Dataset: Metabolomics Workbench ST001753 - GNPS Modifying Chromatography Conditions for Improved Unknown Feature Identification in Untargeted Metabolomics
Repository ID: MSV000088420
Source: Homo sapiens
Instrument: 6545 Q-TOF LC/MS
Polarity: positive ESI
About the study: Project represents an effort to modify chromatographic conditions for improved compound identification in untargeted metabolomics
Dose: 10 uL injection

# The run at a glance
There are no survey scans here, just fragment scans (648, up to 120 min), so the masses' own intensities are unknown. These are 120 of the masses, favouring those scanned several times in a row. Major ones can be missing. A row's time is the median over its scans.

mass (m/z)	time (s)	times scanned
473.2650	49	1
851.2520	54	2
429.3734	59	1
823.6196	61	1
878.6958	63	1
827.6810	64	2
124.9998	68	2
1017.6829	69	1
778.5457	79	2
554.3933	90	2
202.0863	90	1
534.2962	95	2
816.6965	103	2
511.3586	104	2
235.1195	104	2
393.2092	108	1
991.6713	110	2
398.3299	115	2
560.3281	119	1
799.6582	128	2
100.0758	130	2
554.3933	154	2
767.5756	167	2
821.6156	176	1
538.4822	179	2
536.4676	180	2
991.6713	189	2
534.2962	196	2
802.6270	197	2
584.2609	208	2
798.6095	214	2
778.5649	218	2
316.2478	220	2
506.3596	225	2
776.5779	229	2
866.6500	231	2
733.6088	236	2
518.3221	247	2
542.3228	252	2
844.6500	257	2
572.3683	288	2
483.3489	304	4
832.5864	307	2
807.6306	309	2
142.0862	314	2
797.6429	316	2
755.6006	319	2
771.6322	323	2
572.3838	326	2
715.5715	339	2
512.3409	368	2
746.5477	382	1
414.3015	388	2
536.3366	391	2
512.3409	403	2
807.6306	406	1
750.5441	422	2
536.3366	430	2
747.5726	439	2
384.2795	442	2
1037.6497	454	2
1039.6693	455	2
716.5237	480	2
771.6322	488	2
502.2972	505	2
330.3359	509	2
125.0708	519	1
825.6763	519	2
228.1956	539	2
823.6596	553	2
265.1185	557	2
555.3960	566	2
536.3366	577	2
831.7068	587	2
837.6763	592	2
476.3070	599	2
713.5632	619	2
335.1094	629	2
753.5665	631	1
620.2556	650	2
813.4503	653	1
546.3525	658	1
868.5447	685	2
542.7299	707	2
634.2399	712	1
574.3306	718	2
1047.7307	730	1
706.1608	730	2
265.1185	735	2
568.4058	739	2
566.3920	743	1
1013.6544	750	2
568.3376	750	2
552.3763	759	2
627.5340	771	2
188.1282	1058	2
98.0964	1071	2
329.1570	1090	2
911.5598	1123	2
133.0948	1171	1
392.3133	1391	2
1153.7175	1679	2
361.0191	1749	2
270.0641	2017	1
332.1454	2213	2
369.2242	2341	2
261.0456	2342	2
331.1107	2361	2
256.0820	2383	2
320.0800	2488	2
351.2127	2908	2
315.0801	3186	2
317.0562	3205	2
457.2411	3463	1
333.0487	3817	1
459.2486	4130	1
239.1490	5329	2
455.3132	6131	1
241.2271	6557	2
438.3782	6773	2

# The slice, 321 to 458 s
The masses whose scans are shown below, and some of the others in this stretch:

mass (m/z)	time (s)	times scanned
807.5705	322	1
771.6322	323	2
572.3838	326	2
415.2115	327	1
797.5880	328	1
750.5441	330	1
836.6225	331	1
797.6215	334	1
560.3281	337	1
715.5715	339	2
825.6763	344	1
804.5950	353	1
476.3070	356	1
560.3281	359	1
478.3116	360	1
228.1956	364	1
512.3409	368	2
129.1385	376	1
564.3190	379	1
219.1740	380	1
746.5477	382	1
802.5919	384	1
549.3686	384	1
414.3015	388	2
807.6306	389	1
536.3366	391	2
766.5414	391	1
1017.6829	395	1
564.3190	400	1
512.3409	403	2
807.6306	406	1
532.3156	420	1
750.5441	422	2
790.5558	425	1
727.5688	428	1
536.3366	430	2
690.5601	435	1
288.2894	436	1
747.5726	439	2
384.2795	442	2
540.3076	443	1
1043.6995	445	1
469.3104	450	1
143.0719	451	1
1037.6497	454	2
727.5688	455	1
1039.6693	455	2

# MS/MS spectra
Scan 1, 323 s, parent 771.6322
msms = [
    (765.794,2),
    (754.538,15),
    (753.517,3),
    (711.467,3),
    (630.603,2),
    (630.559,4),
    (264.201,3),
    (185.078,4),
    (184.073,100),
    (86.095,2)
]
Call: Lipid SM 39:2;O2 (C44H87N2O6P, [M+H]+); chains and positions are not fixed.
Peaks: 630.559: C37H77NO4P+

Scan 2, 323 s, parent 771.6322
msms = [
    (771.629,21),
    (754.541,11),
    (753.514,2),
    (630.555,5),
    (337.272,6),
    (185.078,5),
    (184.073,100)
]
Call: Lipid SM 39:2;O2 (C44H87N2O6P, [M+H]+); chains and positions are not fixed.
Peaks: 771.629: precursor; 630.555: C37H77NO4P+; 337.272: C21H37O3+

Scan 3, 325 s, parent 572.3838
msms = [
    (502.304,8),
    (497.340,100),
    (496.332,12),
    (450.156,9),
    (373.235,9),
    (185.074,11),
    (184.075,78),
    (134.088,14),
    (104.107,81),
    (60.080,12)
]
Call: Low-mass fragments fit 104.107 C5H14NO+, 60.080 C3H10N+. Commonly read as 104.107 (choline), though other structures fit. No formula scored well. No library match.

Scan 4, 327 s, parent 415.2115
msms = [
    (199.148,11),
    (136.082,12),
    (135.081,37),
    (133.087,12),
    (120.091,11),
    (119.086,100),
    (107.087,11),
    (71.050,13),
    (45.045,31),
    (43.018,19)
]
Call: Ion C24H31O6+, likely [M+H]+ of C24H30O6; structure open.
Peaks: 199.148: C15H19+; 135.081: C9H11O+; 119.086: C9H11+; 71.050: C4H7O+; 43.018: C2H3O+
Chance of each structure: Dimethyldibenzylidene sorbitol, Cc1ccc(C2OC3COC(c4ccc(C)c(C)c4)OC3C(C(O)CO)O2)cc1C as [M+H]+, p=14%; COCC(Cc1ccc(OC)c(OC)c1)C(COC)Cc1cc(OC)c2c(c1)OCO2 as [M+H-H2O]+, p=3%; something else, p=83%

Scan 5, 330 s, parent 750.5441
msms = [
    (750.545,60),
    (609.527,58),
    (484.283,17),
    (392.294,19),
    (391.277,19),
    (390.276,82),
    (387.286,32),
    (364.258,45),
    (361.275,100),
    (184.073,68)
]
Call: Composition C43H77NO7P+; not identified further.
Peaks: 750.545: precursor; 609.527: C41H69O3+; 484.283: C25H43NO6P+; 387.286: C25H39O3+; 364.258: C18H39NO4P+

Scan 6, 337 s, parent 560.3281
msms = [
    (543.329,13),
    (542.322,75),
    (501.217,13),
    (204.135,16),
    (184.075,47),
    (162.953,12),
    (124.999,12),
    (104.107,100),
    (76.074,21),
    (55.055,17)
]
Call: Low-mass fragments fit 104.107 C5H14NO+. Commonly read as 104.107 (choline), though other structures fit. No formula scored well. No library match.

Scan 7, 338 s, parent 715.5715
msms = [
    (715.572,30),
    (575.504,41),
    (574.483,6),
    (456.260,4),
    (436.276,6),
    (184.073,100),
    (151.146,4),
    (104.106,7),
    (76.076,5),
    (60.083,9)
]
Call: sphingomyelin; SM 35:2;O2; C40H79N2O6P; [M+H]+.
Peaks: 715.572: precursor; 104.106: C5H14NO+; 76.076: C3H10NO+

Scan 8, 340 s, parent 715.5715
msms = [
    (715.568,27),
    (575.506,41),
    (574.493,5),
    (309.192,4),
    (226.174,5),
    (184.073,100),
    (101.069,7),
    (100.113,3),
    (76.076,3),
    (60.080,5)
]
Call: Fragments are those of a sphingomyelin. Mass fits SM 35:2;O2, C40H79N2O6P, as [M+H]+.
Peaks: 715.568: precursor; 574.493: C33H69NO4P+; 60.080: C3H10N+

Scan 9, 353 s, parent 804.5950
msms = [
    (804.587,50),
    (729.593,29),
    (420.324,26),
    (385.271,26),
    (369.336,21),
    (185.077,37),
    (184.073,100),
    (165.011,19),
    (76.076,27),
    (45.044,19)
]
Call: Ion formula probably C47H83NO7P+.
Peaks: 804.587: precursor; 729.593: C46H82O4P+ (CHNO3 lost); 369.336: C23H45O3+; 76.076: C3H10NO+

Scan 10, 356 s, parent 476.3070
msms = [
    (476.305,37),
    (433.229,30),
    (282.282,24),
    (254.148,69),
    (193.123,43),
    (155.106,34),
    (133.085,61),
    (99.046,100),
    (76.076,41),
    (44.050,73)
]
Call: Low-mass fragments fit 76.076 C3H10NO+, 44.050 C2H6N+. No formula scored well. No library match.

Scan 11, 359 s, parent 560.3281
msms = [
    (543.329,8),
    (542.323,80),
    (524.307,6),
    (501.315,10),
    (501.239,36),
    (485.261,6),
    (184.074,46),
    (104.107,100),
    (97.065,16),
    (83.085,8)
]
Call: Low-mass fragments fit 104.107 C5H14NO+, 83.085 C6H11+. Commonly read as 104.107 (choline), though other structures fit. No formula scored well. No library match.

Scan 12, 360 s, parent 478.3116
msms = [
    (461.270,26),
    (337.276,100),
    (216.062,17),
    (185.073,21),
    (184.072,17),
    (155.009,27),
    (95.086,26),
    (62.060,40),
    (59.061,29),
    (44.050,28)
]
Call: Low-mass fragments fit 95.086 C7H11+, 62.060 C2H8NO+, 59.061 C2H7N2+, 44.050 C2H6N+. No formula scored well. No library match.

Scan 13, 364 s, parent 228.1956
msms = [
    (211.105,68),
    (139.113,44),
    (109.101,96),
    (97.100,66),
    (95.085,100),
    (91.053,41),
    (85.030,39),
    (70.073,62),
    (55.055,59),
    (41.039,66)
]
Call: Composition C13H26NO2+; not identified further.
Peaks: 139.113: C9H15O+ (C4H11NO lost); 109.101: C8H13+; 97.100: C7H13+; 95.085: C7H11+; 91.053: C7H7+; 55.055: C4H7+; 41.039: C3H5+

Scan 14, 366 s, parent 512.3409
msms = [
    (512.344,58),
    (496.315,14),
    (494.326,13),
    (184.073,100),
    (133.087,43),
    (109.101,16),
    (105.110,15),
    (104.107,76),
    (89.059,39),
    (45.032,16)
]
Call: Low-mass fragments fit 109.101 C8H13+, 104.107 C5H14NO+, 89.059 C4H9O2+. Commonly read as 104.107 (choline), 89.059 (polyethylene glycol unit), though other structures fit. No formula scored well. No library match.

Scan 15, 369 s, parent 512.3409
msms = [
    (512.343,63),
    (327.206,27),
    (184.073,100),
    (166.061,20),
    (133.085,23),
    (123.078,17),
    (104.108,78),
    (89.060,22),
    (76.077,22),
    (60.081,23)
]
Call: Low-mass fragments fit 104.108 C5H14NO+, 89.060 C4H9O2+, 60.081 C3H10N+. Commonly read as 104.108 (choline), 89.060 (polyethylene glycol unit), though other structures fit. No formula scored well. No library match.

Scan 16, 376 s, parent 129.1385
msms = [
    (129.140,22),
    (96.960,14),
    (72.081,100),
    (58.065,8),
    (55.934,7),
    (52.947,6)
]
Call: Ion C7H17N2+, likely [M+H]+ of C7H16N2; structure open.
Peaks: 129.140: precursor; 72.081: C4H10N+ (C3H7N lost); 58.065: C3H8N+ (C4H9N lost)
Chance of each structure for C7H16N2 [M+H]+: 3-imino-N-propan-2-ylbutan-1-amine, CC(=N)CCNC(C)C, p=12%; 3-imino-N-propylbutan-1-amine, CCCNCCC(C)=N, p=4%; something else, p=84%

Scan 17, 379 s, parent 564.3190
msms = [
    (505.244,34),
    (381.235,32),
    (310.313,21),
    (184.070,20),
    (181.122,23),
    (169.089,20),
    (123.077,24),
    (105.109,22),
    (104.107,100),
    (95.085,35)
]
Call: Neutral losses: C3H9N to 505.244. Low-mass fragments fit 104.107 C5H14NO+, 95.085 C7H11+. Commonly read as 104.107 (choline), though other structures fit. No formula scored well. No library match.

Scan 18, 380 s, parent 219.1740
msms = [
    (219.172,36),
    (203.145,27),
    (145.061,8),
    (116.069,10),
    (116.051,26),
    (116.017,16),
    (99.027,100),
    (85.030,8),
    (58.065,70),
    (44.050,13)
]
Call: Ion formula probably C15H23O+. This spectrum alone may not be enough to confirm it. Some main peaks are unassigned, so the spectrum may be mixed.

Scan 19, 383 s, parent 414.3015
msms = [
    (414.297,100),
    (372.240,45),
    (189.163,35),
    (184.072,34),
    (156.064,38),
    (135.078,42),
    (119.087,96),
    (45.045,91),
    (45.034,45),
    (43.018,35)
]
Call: Low-mass fragments fit 45.034 C2H5O+, 43.018 C2H3O+. No formula scored well. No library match.

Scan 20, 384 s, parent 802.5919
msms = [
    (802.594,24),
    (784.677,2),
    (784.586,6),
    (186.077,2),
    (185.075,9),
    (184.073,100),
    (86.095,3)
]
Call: Lipid PC 36:2;O (C44H84NO9P, [M+H]+); chains and positions are not fixed.
Peaks: 802.594: precursor; 784.586: C44H83NO8P+ (H2O lost)

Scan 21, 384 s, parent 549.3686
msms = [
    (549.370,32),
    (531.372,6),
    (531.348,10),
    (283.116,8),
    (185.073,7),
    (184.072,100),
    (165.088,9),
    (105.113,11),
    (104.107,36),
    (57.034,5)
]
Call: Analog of LPC 18:2; mass difference +29.0265, +CH3N. That gives C27H53N2O7P ([M+H]+). The link is tentative.
Peaks: 549.370: precursor; 104.107: C5H14NO+

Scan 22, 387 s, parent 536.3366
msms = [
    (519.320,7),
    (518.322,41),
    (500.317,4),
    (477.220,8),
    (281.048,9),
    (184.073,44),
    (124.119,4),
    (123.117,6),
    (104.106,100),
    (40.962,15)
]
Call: Ion C26H51NO8P+, likely [M+H]+ of C26H50NO8P; structure open.
Peaks: 518.322: C26H49NO7P+ (H2O lost); 123.117: C9H15+; 104.106: C5H14NO+

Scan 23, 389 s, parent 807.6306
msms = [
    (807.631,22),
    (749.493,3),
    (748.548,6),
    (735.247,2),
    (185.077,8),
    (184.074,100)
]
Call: Ion formula probably C45H89N2NaO6P+. Another ion of the same compound would help confirm this.

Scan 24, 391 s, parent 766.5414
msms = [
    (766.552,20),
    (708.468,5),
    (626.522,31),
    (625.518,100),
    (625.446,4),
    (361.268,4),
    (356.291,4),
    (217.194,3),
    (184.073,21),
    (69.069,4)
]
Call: Composition C43H77NO8P+; not identified further. Class: Glycerophospholipids.
Peaks: 625.518: C41H69O4+

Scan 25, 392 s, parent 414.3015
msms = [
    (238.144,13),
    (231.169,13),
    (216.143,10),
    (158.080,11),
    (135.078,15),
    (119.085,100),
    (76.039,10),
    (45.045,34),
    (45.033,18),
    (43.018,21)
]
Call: Ion formula probably C26H40NO3+.
Peaks: 238.144: C13H20NO3+; 158.080: C7H12NO3+; 119.085: C9H11+; 76.039: C2H6NO2+; 45.033: C2H5O+; 43.018: C2H3O+

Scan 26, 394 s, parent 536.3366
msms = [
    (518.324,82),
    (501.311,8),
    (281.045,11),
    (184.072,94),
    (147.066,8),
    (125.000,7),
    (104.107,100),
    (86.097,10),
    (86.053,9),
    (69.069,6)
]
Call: Ion C26H51NO8P+, likely [M+H]+ of C26H50NO8P; structure open.
Peaks: 518.324: C26H49NO7P+ (H2O lost); 147.066: C6H11O4+; 125.000: C2H6O4P+; 104.107: C5H14NO+; 86.097: C5H12N+; 69.069: C5H9+

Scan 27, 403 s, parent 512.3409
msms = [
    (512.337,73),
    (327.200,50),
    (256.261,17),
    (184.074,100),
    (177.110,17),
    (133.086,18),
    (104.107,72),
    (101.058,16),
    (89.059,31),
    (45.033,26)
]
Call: Low-mass fragments fit 133.086 C6H13O3+, 104.107 C5H14NO+, 89.059 C4H9O2+, 45.033 C2H5O+. Commonly read as 133.086 (polyethylene glycol unit), 104.107 (choline), 89.059 (polyethylene glycol unit), though other structures fit. No formula scored well. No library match.

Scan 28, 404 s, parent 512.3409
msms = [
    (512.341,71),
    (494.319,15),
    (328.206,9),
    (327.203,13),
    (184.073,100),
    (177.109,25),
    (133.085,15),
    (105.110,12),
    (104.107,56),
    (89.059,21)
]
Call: Low-mass fragments fit 104.107 C5H14NO+, 89.059 C4H9O2+. Commonly read as 104.107 (choline), 89.059 (polyethylene glycol unit), though other structures fit. No formula scored well. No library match.

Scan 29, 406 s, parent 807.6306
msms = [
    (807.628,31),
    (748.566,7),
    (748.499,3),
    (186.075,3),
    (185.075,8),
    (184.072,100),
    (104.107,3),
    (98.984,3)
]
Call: Ion formula probably C45H89N2NaO6P+. Another ion of the same compound would help confirm this.
Peaks: 807.628: precursor; 748.566: C42H80NNaO6P+ (C3H9N lost)

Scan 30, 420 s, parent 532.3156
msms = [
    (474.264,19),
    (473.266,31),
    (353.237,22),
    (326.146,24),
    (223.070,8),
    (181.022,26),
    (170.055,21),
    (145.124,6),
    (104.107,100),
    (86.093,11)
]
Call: Low-mass fragments fit 170.055 C6H8N3O3+, 104.107 C5H14NO+. Commonly read as 104.107 (choline), though other structures fit. No formula scored well. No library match.

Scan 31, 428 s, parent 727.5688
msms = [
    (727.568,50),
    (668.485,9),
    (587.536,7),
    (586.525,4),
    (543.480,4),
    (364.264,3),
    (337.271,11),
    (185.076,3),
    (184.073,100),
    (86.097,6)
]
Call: Ion C41H80N2O6P+, likely [M+H]+ of C41H79N2O6P; structure open.
Peaks: 727.568: precursor; 86.097: C5H12N+

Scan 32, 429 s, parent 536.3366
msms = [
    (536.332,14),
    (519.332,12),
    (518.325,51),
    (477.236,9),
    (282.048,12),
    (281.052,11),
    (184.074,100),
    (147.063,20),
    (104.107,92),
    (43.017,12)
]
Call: Ion C26H51NO8P+, likely [M+H]+ of C26H50NO8P; structure open. Class: Glycerophospholipids.
Peaks: 536.332: precursor; 518.325: C26H49NO7P+ (H2O lost); 104.107: C5H14NO+; 43.017: C2H3O+

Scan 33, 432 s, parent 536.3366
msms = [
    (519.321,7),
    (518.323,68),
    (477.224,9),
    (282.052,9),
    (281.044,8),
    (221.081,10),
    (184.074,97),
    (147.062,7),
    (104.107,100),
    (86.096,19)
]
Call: Tentatively the lipid LPC 18:2;O (C26H50NO8P, [M+H]+).
Peaks: 518.323: C26H49NO7P+ (H2O lost); 221.081: C12H13O4+; 104.107: C5H14NO+; 86.096: C5H12N+

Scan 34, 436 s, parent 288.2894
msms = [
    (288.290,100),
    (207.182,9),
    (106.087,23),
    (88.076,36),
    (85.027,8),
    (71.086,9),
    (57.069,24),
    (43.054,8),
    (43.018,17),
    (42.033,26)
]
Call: Composition C17H38NO2+; not identified further.
Peaks: 288.290: precursor; 106.087: C4H12NO2+; 88.076: C4H10NO+; 71.086: C5H11+; 57.069: C4H9+; 43.054: C3H7+; 43.018: C2H3O+; 42.033: C2H4N+
Chance of each structure for C17H34O2 [M+NH4]+: FA 17:0, CCCCCCCCCCCCCCCCC(=O)O, p=29%; Methyl hexadecanoate, CCCCCCCCCCCCCCCC(=O)OC, p=16%; something else, p=55%

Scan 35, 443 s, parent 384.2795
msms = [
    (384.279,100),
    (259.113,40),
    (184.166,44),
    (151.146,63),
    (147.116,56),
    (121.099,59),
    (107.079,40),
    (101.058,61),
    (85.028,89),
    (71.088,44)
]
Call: Low-mass fragments fit 147.116 C11H15+, 85.028 C4H5O2+. No formula scored well. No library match.

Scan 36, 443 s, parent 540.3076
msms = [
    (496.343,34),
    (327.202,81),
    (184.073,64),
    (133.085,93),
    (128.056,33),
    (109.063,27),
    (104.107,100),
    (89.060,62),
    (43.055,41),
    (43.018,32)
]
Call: Low-mass fragments fit 104.107 C5H14NO+, 89.060 C4H9O2+, 43.055 C3H7+, 43.018 C2H3O+. Commonly read as 104.107 (choline), 89.060 (polyethylene glycol unit), though other structures fit. No formula scored well. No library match.

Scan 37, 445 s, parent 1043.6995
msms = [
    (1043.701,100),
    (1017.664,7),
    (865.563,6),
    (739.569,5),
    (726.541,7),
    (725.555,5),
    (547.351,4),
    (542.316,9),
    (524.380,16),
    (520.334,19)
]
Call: Ion formula probably C52H105N2O14P2+. Another ion of the same compound would help confirm this.

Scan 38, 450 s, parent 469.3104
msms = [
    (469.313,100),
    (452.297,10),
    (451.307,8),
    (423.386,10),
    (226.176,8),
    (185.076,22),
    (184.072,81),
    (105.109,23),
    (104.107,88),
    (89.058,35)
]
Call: Low-mass fragments fit 104.107 C5H14NO+. Commonly read as 104.107 (choline), though other structures fit. No formula scored well. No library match.

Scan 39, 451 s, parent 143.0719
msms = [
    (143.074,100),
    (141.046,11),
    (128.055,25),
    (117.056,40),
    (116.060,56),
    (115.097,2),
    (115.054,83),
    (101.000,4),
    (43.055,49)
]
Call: Neutral losses: HCN to 116.060. Low-mass fragments fit 115.054 C9H7+, 43.055 C3H7+. No formula scored well. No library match.

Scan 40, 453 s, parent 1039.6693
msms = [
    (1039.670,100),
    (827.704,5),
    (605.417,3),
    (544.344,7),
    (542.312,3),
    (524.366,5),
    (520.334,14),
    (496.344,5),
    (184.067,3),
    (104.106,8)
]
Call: Composition C52H101N2O14P2+; not identified further. Another ion of the same compound would help confirm this.

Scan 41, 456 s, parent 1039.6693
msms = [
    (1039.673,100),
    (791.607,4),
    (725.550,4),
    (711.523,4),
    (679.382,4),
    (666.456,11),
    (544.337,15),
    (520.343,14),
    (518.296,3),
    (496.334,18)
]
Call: Probably LPC 18:2, C26H50NO7P, as [2M+H]+. Another ion of the same compound would help confirm this.
Peaks: 1039.673: precursor; 666.456: C37H64NO9+

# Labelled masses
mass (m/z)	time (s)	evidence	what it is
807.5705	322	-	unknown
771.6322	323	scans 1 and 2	SM 39:2;O2, C44H87N2O6P [M+H]+
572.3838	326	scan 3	unknown
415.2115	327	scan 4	probably C24H30O6 [M+H]+
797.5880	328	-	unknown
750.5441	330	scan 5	C43H77NO7P+
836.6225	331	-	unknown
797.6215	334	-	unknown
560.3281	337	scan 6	unknown
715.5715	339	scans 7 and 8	SM 35:2;O2, C40H79N2O6P [M+H]+
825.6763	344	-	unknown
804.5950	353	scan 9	tentatively C47H83NO7P+
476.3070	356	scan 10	unknown
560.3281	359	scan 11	unknown
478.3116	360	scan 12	unknown
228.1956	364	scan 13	C13H26NO2+
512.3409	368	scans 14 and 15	unknown
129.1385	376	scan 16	probably C7H16N2 [M+H]+
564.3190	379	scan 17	unknown
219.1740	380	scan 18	tentatively C15H23O+ (the spectrum may be mixed)
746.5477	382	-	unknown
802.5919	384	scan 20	PC 36:2;O, C44H84NO9P [M+H]+
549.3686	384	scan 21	probably C27H53N2O7P [M+H]+
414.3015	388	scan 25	tentatively C26H40NO3+
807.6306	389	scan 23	tentatively C45H89N2NaO6P+
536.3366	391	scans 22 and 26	probably C26H50NO8P [M+H]+
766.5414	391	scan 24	C43H77NO8P+
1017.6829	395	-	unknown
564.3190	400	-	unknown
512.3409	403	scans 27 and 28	unknown
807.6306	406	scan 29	tentatively C45H89N2NaO6P+
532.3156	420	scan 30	unknown
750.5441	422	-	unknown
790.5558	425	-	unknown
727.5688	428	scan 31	probably C41H79N2O6P [M+H]+
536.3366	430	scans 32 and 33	tentatively LPC 18:2;O, C26H50NO8P [M+H]+
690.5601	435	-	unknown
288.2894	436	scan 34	C17H38NO2+
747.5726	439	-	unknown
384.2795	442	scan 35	unknown
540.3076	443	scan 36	unknown
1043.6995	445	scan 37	tentatively C52H105N2O14P2+
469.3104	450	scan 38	unknown
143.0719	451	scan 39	unknown
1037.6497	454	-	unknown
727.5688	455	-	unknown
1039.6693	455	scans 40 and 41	likely LPC 18:2, C26H50NO7P [2M+H]+